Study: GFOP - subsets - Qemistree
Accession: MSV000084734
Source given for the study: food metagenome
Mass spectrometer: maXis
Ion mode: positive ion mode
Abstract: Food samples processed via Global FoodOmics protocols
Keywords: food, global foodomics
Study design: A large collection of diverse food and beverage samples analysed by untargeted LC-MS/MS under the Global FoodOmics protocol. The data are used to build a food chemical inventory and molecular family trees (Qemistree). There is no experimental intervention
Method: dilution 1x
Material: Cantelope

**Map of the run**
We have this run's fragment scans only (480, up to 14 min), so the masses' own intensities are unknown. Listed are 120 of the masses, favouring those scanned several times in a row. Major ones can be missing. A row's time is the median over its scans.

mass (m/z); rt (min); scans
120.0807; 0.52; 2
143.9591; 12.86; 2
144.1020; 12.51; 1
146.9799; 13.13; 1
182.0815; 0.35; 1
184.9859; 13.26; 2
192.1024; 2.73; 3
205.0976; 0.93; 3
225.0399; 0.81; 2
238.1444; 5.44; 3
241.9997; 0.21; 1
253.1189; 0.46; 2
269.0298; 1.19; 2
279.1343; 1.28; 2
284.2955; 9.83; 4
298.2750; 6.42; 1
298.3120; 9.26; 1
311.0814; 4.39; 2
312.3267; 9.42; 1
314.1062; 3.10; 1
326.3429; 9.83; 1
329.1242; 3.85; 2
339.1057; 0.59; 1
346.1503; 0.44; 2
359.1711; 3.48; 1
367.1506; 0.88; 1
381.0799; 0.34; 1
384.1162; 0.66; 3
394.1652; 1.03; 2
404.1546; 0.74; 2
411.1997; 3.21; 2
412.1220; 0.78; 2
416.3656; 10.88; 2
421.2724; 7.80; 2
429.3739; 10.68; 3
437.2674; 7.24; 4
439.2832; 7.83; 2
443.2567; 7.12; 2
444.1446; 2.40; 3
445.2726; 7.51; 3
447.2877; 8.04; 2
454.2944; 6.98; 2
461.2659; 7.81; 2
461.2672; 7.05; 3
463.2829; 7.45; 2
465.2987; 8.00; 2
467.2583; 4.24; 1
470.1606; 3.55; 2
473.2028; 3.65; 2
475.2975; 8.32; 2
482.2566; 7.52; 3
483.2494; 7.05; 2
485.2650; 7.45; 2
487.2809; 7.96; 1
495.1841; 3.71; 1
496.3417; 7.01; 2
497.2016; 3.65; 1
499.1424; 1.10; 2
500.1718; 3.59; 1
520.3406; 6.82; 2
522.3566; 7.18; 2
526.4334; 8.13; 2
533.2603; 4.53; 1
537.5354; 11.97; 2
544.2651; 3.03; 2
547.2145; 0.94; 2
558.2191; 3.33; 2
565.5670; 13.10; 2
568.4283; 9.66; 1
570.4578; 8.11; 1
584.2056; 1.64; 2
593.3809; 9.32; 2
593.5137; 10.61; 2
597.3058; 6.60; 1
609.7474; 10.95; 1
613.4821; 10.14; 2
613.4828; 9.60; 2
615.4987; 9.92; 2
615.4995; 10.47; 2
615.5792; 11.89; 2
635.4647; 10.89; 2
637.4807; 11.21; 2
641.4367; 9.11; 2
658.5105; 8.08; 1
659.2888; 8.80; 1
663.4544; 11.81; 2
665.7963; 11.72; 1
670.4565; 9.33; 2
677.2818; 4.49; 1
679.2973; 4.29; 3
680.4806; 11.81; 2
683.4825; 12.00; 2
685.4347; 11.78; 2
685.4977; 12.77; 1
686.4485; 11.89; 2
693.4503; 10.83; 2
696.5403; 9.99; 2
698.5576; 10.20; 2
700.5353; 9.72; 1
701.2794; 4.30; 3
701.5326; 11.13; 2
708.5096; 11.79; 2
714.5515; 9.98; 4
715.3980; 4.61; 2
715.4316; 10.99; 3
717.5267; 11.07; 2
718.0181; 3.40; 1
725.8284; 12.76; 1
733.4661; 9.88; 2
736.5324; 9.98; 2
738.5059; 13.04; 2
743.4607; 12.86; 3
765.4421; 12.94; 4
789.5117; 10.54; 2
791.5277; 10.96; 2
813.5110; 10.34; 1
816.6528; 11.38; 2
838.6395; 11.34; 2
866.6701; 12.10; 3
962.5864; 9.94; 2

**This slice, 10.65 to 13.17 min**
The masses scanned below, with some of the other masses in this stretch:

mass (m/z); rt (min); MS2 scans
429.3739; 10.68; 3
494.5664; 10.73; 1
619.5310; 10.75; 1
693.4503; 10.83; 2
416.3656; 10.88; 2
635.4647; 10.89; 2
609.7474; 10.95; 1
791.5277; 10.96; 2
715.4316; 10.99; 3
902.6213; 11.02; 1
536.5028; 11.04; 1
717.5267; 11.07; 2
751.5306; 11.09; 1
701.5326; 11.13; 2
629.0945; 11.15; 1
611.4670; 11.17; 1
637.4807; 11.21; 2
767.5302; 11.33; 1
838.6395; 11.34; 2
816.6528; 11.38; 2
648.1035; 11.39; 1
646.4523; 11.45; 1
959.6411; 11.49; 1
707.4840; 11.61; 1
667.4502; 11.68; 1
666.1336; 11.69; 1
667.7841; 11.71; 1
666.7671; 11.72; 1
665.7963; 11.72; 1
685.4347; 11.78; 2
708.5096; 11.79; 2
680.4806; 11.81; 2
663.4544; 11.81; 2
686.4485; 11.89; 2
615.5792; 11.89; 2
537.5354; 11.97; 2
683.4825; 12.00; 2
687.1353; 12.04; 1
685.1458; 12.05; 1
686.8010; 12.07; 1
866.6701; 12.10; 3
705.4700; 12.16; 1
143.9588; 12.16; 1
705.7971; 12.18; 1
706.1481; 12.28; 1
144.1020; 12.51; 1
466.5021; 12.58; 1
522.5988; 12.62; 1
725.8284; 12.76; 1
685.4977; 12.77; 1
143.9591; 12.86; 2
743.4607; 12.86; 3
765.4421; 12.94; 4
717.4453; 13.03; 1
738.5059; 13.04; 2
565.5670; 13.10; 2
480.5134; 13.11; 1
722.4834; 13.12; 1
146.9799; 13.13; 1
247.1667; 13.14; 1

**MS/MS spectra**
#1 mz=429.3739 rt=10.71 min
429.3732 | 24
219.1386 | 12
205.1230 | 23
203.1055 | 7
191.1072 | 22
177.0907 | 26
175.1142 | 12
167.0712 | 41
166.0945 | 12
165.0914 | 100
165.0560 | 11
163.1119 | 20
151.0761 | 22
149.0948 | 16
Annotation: Tentative composition C29H49O2+. Confidence 0.58.
Peaks:
  151.0761 C9H11O2+
  163.1119 C11H15O+
  165.0914 C10H13O2+
  177.0907 C11H13O2+
  191.1072 C12H15O2+
  205.1230 C13H17O2+
  219.1386 C14H19O2+
  429.3732 C29H49O2+ (precursor)

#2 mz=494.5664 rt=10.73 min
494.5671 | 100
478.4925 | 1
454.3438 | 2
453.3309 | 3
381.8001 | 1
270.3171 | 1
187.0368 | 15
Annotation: Tentative composition C34H72N+. This scan alone may not settle the call.

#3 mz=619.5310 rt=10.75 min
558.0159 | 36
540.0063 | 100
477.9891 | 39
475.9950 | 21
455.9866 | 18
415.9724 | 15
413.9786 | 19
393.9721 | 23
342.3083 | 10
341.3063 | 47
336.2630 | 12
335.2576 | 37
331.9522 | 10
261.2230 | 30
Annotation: Ion formula C39H71O5+; adduct and structure open. Much of the strong signal is not assigned to this ion.

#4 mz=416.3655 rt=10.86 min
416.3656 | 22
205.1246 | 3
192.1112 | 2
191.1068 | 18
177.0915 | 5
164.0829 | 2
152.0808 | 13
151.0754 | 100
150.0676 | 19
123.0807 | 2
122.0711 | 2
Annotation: Tentative formulas, best first: C24H51NO2P+, score 0.13.

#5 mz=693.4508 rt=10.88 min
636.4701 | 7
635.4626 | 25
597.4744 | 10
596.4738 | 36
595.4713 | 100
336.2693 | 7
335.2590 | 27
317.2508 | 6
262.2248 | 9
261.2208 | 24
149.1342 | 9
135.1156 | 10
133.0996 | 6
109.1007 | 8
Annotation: Mass differences fit H3PO4 to 595.4713. Fragments with one fitting formula: 109.1007 C8H13+.

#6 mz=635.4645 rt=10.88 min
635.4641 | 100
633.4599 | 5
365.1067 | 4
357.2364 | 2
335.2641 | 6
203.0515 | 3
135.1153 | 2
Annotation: Tentative composition C39H64NaO5+. This scan alone may not settle the call.

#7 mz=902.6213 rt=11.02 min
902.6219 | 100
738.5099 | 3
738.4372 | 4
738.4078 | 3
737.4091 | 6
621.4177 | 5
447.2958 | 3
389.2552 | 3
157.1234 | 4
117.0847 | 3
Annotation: Tentative composition C48H88NO14+.

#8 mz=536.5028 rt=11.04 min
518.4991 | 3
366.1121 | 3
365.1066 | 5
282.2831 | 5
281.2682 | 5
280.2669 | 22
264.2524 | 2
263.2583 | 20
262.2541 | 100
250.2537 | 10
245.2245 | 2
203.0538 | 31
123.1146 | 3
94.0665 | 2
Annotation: Tentative composition C34H66NO3+. This scan alone may not settle the call.

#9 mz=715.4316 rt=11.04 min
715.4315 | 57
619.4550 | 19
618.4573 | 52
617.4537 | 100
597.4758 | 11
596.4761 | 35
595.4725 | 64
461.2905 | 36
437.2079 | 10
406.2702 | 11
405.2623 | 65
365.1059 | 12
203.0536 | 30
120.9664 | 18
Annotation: Ion C39H65NaO8P+, likely [M+Na]+ of C39H65O8P; structure open.

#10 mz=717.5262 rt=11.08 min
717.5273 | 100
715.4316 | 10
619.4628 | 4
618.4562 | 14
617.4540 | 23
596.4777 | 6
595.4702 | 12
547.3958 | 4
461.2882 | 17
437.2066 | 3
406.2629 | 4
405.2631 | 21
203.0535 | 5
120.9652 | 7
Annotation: Tentative composition C39H75NO8P+. The selected precursor is its M+1 isotope peak. Confidence 0.63.

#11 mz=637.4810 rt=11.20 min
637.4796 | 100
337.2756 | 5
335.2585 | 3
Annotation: Ion formula C39H66NaO5+; adduct and structure open. This ion alone may not settle the call.

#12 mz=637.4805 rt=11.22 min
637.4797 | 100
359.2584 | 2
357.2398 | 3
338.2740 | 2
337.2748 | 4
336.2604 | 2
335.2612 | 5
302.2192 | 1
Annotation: Tentative composition C39H66NaO5+. This scan alone may not settle the call.

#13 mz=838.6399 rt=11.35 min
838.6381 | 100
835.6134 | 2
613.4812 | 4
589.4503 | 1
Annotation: Ion formula C46H89NNaO10+; adduct and structure open. This ion alone may not settle the call.

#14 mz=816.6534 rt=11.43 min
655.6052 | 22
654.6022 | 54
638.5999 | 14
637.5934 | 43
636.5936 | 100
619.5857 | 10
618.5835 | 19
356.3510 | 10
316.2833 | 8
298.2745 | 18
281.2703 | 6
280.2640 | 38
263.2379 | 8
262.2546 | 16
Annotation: Tentatively the lipid HexCer 40:1;O4 (C46H89NO10, [M+H]+). Confidence 0.67.
Peaks:
  263.2379 C18H31O+
  280.2640 C18H34NO+
  298.2745 C18H36NO2+
  316.2833 C18H38NO3+
  356.3510 C22H46NO2+
  618.5835 C40H76NO3+
  636.5936 C40H78NO4+
  637.5934 C44H77O2+
  654.6022 C40H80NO5+

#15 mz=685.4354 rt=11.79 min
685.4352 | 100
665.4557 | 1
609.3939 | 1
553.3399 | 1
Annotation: Tentative composition C42H63NaO4P+. This ion alone may not settle the call.

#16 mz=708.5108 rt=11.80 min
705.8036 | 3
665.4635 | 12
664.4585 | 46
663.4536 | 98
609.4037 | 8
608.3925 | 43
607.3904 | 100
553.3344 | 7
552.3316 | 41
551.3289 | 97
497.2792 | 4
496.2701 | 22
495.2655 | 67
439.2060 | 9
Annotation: Mass differences fit C2H7N to 663.4536. Tentative formulas, best first: C46H66N3O3+, score 0.15.

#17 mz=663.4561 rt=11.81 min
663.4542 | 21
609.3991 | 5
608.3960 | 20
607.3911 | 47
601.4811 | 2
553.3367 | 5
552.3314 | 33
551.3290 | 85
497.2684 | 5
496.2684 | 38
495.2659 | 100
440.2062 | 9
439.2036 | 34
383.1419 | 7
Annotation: [M+H]+ of Tris(2,4-di-tert-butylphenyl)phosphate (C42H63O4P); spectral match. CC(C)(C)c1ccc(OP(=O)(Oc2ccc(C(C)(C)C)cc2C(C)(C)C)Oc2ccc(C(C)(C)C)cc2C(C)(C)C)c(C(C)(C)C)c1.
Peaks:
  383.1419 C22H24O4P+
  439.2036 C26H32O4P+
  495.2659 C30H40O4P+
  551.3290 C34H48O4P+
  607.3911 C38H56O4P+
  663.4542 C42H64O4P+ (precursor)

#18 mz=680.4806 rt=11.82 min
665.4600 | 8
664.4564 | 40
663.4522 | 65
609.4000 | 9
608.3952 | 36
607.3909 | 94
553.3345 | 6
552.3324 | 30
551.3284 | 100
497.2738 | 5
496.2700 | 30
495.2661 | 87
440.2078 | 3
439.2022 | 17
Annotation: Appears at about the same time as scan 17, and together they fit one molecule, C42H63O4P, as [M+H]+ there and [M+NH4]+ here. [M+NH4]+ of C42H63O4P, probably Tris(2,4-di-tert-butylphenyl)phosphate, CC(C)(C)c1ccc(OP(=O)(Oc2ccc(C(C)(C)C)cc2C(C)(C)C)Oc2ccc(C(C)(C)C)cc2C(C)(C)C)c(C(C)(C)C)c1. Confidence 0.80. Likely class: Organic phosphoric acids and derivatives.
Candidates for C42H63O4P [M+NH4]+, with the chance of each:
  Tris(2,4-di-tert-butylphenyl)phosphate, CC(C)(C)c1ccc(OP(=O)(Oc2ccc(C(C)(C)C)cc2C(C)(C)C)Oc2ccc(C(C)(C)C)cc2C(C)(C)C)c(C(C)(C)C)c1, p=0.80
  something else, p=0.20
Peaks:
  439.2022 C26H32O4P+
  495.2661 C30H40O4P+
  551.3284 C34H48O4P+
  607.3909 C38H56O4P+
  663.4522 C42H64O4P+

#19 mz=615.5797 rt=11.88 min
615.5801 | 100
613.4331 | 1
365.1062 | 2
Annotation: Ion formula C38H76N2NaO2+; adduct and structure open. This ion alone may not settle the call.

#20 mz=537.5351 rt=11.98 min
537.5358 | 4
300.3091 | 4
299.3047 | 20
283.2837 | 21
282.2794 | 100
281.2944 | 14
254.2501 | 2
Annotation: [M+H]+ of C34H68N2O2; a weak lead is N-[2-(hexadecanoylamino)ethyl]hexadecanamide, CCCCCCCCCCCCCCCC(=O)NCCNC(=O)CCCCCCCCCCCCCCC or something close to it. Confidence 0.68. Likely class: Fatty Acyls.
Peaks:
  281.2944 C18H37N2+
  282.2794 C18H36NO+
  299.3047 C18H39N2O+
  537.5358 C34H69N2O2+ (precursor)

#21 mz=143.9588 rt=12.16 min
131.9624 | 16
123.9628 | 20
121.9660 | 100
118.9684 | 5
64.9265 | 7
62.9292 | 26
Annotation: Reads as inorganic or metal-containing ion. Confidence 0.80.

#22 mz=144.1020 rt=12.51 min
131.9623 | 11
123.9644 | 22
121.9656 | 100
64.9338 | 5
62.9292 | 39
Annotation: Reads as inorganic or metal-containing ion. Confidence 0.80.

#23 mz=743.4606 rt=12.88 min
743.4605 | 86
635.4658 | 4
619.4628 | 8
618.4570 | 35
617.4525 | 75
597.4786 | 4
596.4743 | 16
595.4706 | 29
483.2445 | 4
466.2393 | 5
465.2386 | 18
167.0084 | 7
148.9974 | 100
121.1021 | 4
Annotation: Ion C41H69NaO8P+, likely [M+Na]+ of C41H69O8P; structure open. Confidence 0.97. Likely class: Glycerophospholipids.
Candidates for C41H69O8P [M+Na]+, with the chance of each:
  CCC=CCC=CCC=CCCCCCCCC(=O)OCC(COP(=O)(O)OCC)OC(=O)CCCCCCCC=CCC=CCC=CCC, p=0.52
  CCC=CCC=CCC=CCCCCCCCCCC(=O)OC(COC(=O)CCCCCC=CCC=CCC=CCC)COP(=O)(O)OCC, p=0.11
  something else, p=0.37
Peaks:
  148.9974 C2H7NaO4P+
  167.0084 C2H9NaO5P+
  743.4605 C41H69NaO8P+ (precursor)

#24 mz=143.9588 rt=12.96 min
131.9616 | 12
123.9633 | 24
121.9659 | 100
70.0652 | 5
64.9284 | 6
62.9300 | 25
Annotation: Reads as inorganic or metal-containing ion. Confidence 0.80.

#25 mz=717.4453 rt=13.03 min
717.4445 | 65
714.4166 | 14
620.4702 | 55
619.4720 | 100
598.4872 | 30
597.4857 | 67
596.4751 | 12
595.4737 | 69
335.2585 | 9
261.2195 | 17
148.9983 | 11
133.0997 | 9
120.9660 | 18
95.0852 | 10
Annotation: Tentatively the lipid PA 36:5 (C39H67O8P, [M+Na]+).

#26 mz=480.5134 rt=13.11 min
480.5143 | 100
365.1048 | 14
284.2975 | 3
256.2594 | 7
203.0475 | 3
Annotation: Tentative composition C32H66NO+. This scan alone may not settle the call.

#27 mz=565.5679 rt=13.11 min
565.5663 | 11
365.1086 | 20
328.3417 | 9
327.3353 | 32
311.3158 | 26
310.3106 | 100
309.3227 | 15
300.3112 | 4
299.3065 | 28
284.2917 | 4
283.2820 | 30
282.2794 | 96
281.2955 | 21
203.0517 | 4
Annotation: [M+H]+ of C36H72N2O2; a weak lead is N-[2-(hexadecanoylamino)ethyl]octadecanamide, CCCCCCCCCCCCCCCCCC(=O)NCCNC(=O)CCCCCCCCCCCCCCC or something close to it. Confidence 0.62. Likely class: Fatty Acyls.
Peaks:
  281.2955 C18H37N2+
  282.2794 C18H36NO+
  299.3065 C18H39N2O+
  310.3106 C20H40NO+
  327.3353 C20H43N2O+
  565.5663 C36H73N2O2+ (precursor)

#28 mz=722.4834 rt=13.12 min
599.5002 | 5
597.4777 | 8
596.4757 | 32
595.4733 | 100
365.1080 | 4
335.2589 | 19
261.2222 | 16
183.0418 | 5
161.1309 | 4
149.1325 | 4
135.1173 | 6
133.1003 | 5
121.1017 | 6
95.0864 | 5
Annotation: Tentative composition C39H71NaO8P+. The selected precursor is its M+1 isotope peak.

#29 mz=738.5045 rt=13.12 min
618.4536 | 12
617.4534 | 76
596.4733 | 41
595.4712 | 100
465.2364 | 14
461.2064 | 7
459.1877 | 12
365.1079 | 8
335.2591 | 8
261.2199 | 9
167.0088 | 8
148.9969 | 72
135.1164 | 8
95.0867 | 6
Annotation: Likely the lipid PE 36:5 (C41H72NO8P, [M+H]+). Confidence 0.83.
Peaks:
  135.1164 C10H15+
  335.2591 C21H35O3+
  617.4534 C34H66O7P+
  618.4536 C40H60NO4+

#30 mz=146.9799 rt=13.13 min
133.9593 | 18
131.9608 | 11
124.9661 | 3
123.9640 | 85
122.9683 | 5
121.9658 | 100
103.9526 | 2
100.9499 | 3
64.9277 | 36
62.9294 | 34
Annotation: Reads as inorganic or metal-containing ion. Confidence 0.80.

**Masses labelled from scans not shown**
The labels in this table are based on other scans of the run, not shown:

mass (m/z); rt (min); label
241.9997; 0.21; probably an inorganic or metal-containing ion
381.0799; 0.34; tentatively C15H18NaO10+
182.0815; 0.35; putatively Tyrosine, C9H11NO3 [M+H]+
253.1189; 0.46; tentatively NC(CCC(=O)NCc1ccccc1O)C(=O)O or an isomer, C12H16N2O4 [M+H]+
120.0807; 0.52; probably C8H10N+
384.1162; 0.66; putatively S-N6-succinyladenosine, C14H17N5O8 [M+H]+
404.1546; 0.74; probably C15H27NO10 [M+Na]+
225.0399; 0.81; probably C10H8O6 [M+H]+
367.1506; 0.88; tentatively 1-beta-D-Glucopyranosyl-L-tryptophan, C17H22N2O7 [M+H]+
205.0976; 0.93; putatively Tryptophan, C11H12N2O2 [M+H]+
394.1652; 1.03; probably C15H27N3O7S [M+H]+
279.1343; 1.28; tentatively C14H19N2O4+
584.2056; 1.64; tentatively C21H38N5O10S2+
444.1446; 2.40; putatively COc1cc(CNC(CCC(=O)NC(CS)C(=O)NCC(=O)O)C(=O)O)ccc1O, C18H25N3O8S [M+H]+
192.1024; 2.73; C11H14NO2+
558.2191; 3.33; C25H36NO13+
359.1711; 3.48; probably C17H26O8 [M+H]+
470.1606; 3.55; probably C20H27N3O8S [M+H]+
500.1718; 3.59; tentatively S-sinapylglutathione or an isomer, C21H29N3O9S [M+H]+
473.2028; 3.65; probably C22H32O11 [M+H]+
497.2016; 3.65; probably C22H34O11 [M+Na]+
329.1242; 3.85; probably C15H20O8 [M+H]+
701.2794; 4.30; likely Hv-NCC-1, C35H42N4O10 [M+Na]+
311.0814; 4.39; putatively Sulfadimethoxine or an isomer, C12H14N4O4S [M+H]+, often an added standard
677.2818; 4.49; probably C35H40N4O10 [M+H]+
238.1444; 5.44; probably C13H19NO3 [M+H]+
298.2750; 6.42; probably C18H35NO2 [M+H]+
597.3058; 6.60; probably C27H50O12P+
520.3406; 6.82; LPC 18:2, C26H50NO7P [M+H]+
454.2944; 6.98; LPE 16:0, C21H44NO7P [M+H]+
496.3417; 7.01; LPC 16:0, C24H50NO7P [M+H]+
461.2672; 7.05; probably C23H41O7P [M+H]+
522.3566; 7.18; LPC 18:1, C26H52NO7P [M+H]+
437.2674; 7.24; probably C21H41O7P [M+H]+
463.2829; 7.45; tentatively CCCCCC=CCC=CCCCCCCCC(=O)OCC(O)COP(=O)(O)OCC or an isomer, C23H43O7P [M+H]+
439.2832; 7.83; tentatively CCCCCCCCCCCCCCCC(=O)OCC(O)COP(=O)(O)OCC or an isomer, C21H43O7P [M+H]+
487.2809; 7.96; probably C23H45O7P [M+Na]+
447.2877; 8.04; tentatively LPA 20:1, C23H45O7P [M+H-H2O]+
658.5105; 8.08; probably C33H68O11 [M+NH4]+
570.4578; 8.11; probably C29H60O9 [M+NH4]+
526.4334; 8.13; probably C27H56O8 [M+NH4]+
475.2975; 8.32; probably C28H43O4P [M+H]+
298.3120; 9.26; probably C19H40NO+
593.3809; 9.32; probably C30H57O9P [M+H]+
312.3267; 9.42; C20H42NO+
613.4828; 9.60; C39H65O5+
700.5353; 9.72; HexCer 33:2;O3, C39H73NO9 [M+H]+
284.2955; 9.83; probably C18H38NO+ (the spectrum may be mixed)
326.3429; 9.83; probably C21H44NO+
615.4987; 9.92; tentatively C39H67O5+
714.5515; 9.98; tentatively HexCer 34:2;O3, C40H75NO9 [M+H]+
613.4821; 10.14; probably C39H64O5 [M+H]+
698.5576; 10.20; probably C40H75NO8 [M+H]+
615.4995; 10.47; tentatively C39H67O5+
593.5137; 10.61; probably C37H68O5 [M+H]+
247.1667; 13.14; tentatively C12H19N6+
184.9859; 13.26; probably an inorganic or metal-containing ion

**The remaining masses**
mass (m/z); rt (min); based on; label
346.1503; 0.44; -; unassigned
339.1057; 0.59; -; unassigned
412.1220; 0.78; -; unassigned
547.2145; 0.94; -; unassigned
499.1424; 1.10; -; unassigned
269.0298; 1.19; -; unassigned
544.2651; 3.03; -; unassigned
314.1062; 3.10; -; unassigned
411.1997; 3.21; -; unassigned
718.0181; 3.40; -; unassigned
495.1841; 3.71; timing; probably [M+Na]+ of the molecule that gives 473.2028 (C22H32O11)
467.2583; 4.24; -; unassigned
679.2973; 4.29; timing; probably [M+H]+ of the molecule that gives 701.2794 (likely Hv-NCC-1)
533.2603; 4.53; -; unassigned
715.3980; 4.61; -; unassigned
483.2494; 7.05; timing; probably [M+Na]+ of the molecule that gives 461.2672 (C23H41O7P)
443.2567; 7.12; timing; probably [M+H-H2O]+ of the molecule that gives 461.2672 (C23H41O7P)
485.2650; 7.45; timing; probably [M+Na]+ of the molecule that gives 463.2829 (tentatively CCCCCC=CCC=CCCCCCCCC(=O)OCC(O)COP(=O)(O)OCC or an isomer)
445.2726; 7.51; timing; probably [M+H-H2O]+ of the molecule that gives 463.2829 (tentatively CCCCCC=CCC=CCCCCCCCC(=O)OCC(O)COP(=O)(O)OCC or an isomer)
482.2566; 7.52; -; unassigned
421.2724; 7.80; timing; probably [M+H-H2O]+ of the molecule that gives 439.2832 (tentatively CCCCCCCCCCCCCCCC(=O)OCC(O)COP(=O)(O)OCC or an isomer)
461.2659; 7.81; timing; probably [M+Na]+ of the molecule that gives 439.2832 (tentatively CCCCCCCCCCCCCCCC(=O)OCC(O)COP(=O)(O)OCC or an isomer)
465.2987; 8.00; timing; probably [M+H]+ of the molecule that gives 447.2877 (tentatively LPA 20:1)
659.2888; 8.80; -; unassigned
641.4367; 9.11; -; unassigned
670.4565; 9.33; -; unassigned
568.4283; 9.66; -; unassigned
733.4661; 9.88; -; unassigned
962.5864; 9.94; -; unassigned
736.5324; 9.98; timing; probably [M+Na]+ of the molecule that gives 714.5515 (tentatively HexCer 34:2;O3)
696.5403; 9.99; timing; probably [M+H-H2O]+ of the molecule that gives 714.5515 (tentatively HexCer 34:2;O3)
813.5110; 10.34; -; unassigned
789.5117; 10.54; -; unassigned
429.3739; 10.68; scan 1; tentatively C29H49O2+
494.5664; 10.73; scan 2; tentatively C34H72N+
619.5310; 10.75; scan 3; probably C39H71O5+ (the spectrum may be mixed)
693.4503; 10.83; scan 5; unassigned
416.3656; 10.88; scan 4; unassigned
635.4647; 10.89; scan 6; tentatively C39H64NaO5+
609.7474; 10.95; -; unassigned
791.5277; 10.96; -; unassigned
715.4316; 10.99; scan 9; probably C39H65O8P [M+Na]+
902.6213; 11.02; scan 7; tentatively C48H88NO14+
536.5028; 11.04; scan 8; tentatively C34H66NO3+
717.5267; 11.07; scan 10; perhaps an isotope peak of C39H75NO8P+
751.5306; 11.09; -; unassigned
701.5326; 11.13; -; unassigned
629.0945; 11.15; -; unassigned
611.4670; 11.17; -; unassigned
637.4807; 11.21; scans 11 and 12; probably C39H66NaO5+
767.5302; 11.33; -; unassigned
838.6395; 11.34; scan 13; probably C46H89NNaO10+
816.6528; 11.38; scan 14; tentatively HexCer 40:1;O4, C46H89NO10 [M+H]+
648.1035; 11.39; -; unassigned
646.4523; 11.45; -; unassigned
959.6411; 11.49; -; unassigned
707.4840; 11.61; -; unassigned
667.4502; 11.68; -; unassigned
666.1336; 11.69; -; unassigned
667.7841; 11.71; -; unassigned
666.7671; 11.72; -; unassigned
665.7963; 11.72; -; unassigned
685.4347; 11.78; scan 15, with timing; probably [M+Na]+ of the molecule that gives 663.4544 (putatively Tris(2,4-di-tert-butylphenyl)phosphate), usually a lab contaminant
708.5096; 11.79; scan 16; unassigned
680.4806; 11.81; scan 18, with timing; probably [M+NH4]+ of the molecule that gives 663.4544 (putatively Tris(2,4-di-tert-butylphenyl)phosphate), usually a lab contaminant
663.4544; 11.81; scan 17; putatively Tris(2,4-di-tert-butylphenyl)phosphate, C42H63O4P [M+H]+, usually a lab contaminant
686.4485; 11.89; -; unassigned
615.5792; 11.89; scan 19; probably C38H76N2NaO2+
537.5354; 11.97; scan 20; tentatively N-[2-(hexadecanoylamino)ethyl]hexadecanamide or an isomer, C34H68N2O2 [M+H]+, usually a lab contaminant
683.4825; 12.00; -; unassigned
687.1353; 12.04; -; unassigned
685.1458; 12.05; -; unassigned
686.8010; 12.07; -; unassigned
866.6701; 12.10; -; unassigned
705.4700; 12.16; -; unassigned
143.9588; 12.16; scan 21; probably an inorganic or metal-containing ion
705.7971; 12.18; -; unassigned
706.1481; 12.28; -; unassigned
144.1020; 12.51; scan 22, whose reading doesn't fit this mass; unassigned
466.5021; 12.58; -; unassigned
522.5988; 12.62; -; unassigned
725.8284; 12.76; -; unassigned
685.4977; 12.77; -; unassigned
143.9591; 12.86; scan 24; probably an inorganic or metal-containing ion
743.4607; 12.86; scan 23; probably C41H69O8P [M+Na]+
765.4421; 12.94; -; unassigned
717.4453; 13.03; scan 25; tentatively PA 36:5, C39H67O8P [M+Na]+
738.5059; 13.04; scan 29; likely PE 36:5, C41H72NO8P [M+H]+
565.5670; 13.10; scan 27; tentatively N-[2-(hexadecanoylamino)ethyl]octadecanamide or an isomer, C36H72N2O2 [M+H]+, usually a lab contaminant
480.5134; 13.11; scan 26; tentatively C32H66NO+
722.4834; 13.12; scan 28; perhaps an isotope peak of C39H71NaO8P+
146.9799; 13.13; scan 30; probably an inorganic or metal-containing ion

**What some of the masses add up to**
- At 3.65 min, 2 masses probably come from one molecule, C22H32O11: 473.2028 [M+H]+ and 495.1841 [M+Na]+.
- At 4.30 min, 2 masses probably come from one molecule, likely Hv-NCC-1 (C35H42N4O10): 701.2794 [M+Na]+ and 679.2973 [M+H]+.
- At 7.05 min, 3 masses probably come from one molecule, C23H41O7P: 461.2672 [M+H]+, 483.2494 [M+Na]+ and 443.2567 [M+H-H2O]+.
- At 7.45 min, 3 masses probably come from one molecule, tentatively CCCCCC=CCC=CCCCCCCCC(=O)OCC(O)COP(=O)(O)OCC or an isomer (C23H43O7P): 463.2829 [M+H]+, 485.2650 [M+Na]+ and 445.2726 [M+H-H2O]+.
- At 7.83 min, 3 masses probably come from one molecule, tentatively CCCCCCCCCCCCCCCC(=O)OCC(O)COP(=O)(O)OCC or an isomer (C21H43O7P): 439.2832 [M+H]+, 461.2659 [M+Na]+ and 421.2724 [M+H-H2O]+.
- At 8.04 min, 2 masses probably come from one molecule, tentatively LPA 20:1 (C23H45O7P): 447.2877 [M+H-H2O]+ and 465.2987 [M+H]+.
- At 9.98 min, 3 masses probably come from one molecule, tentatively HexCer 34:2;O3 (C40H75NO9): 714.5515 [M+H]+, 736.5324 [M+Na]+ and 696.5403 [M+H-H2O]+.
- At 11.81 min, 3 masses probably come from one molecule, putatively Tris(2,4-di-tert-butylphenyl)phosphate (C42H63O4P), usually a lab contaminant: 663.4544 [M+H]+, 685.4347 [M+Na]+ and 680.4806 [M+NH4]+.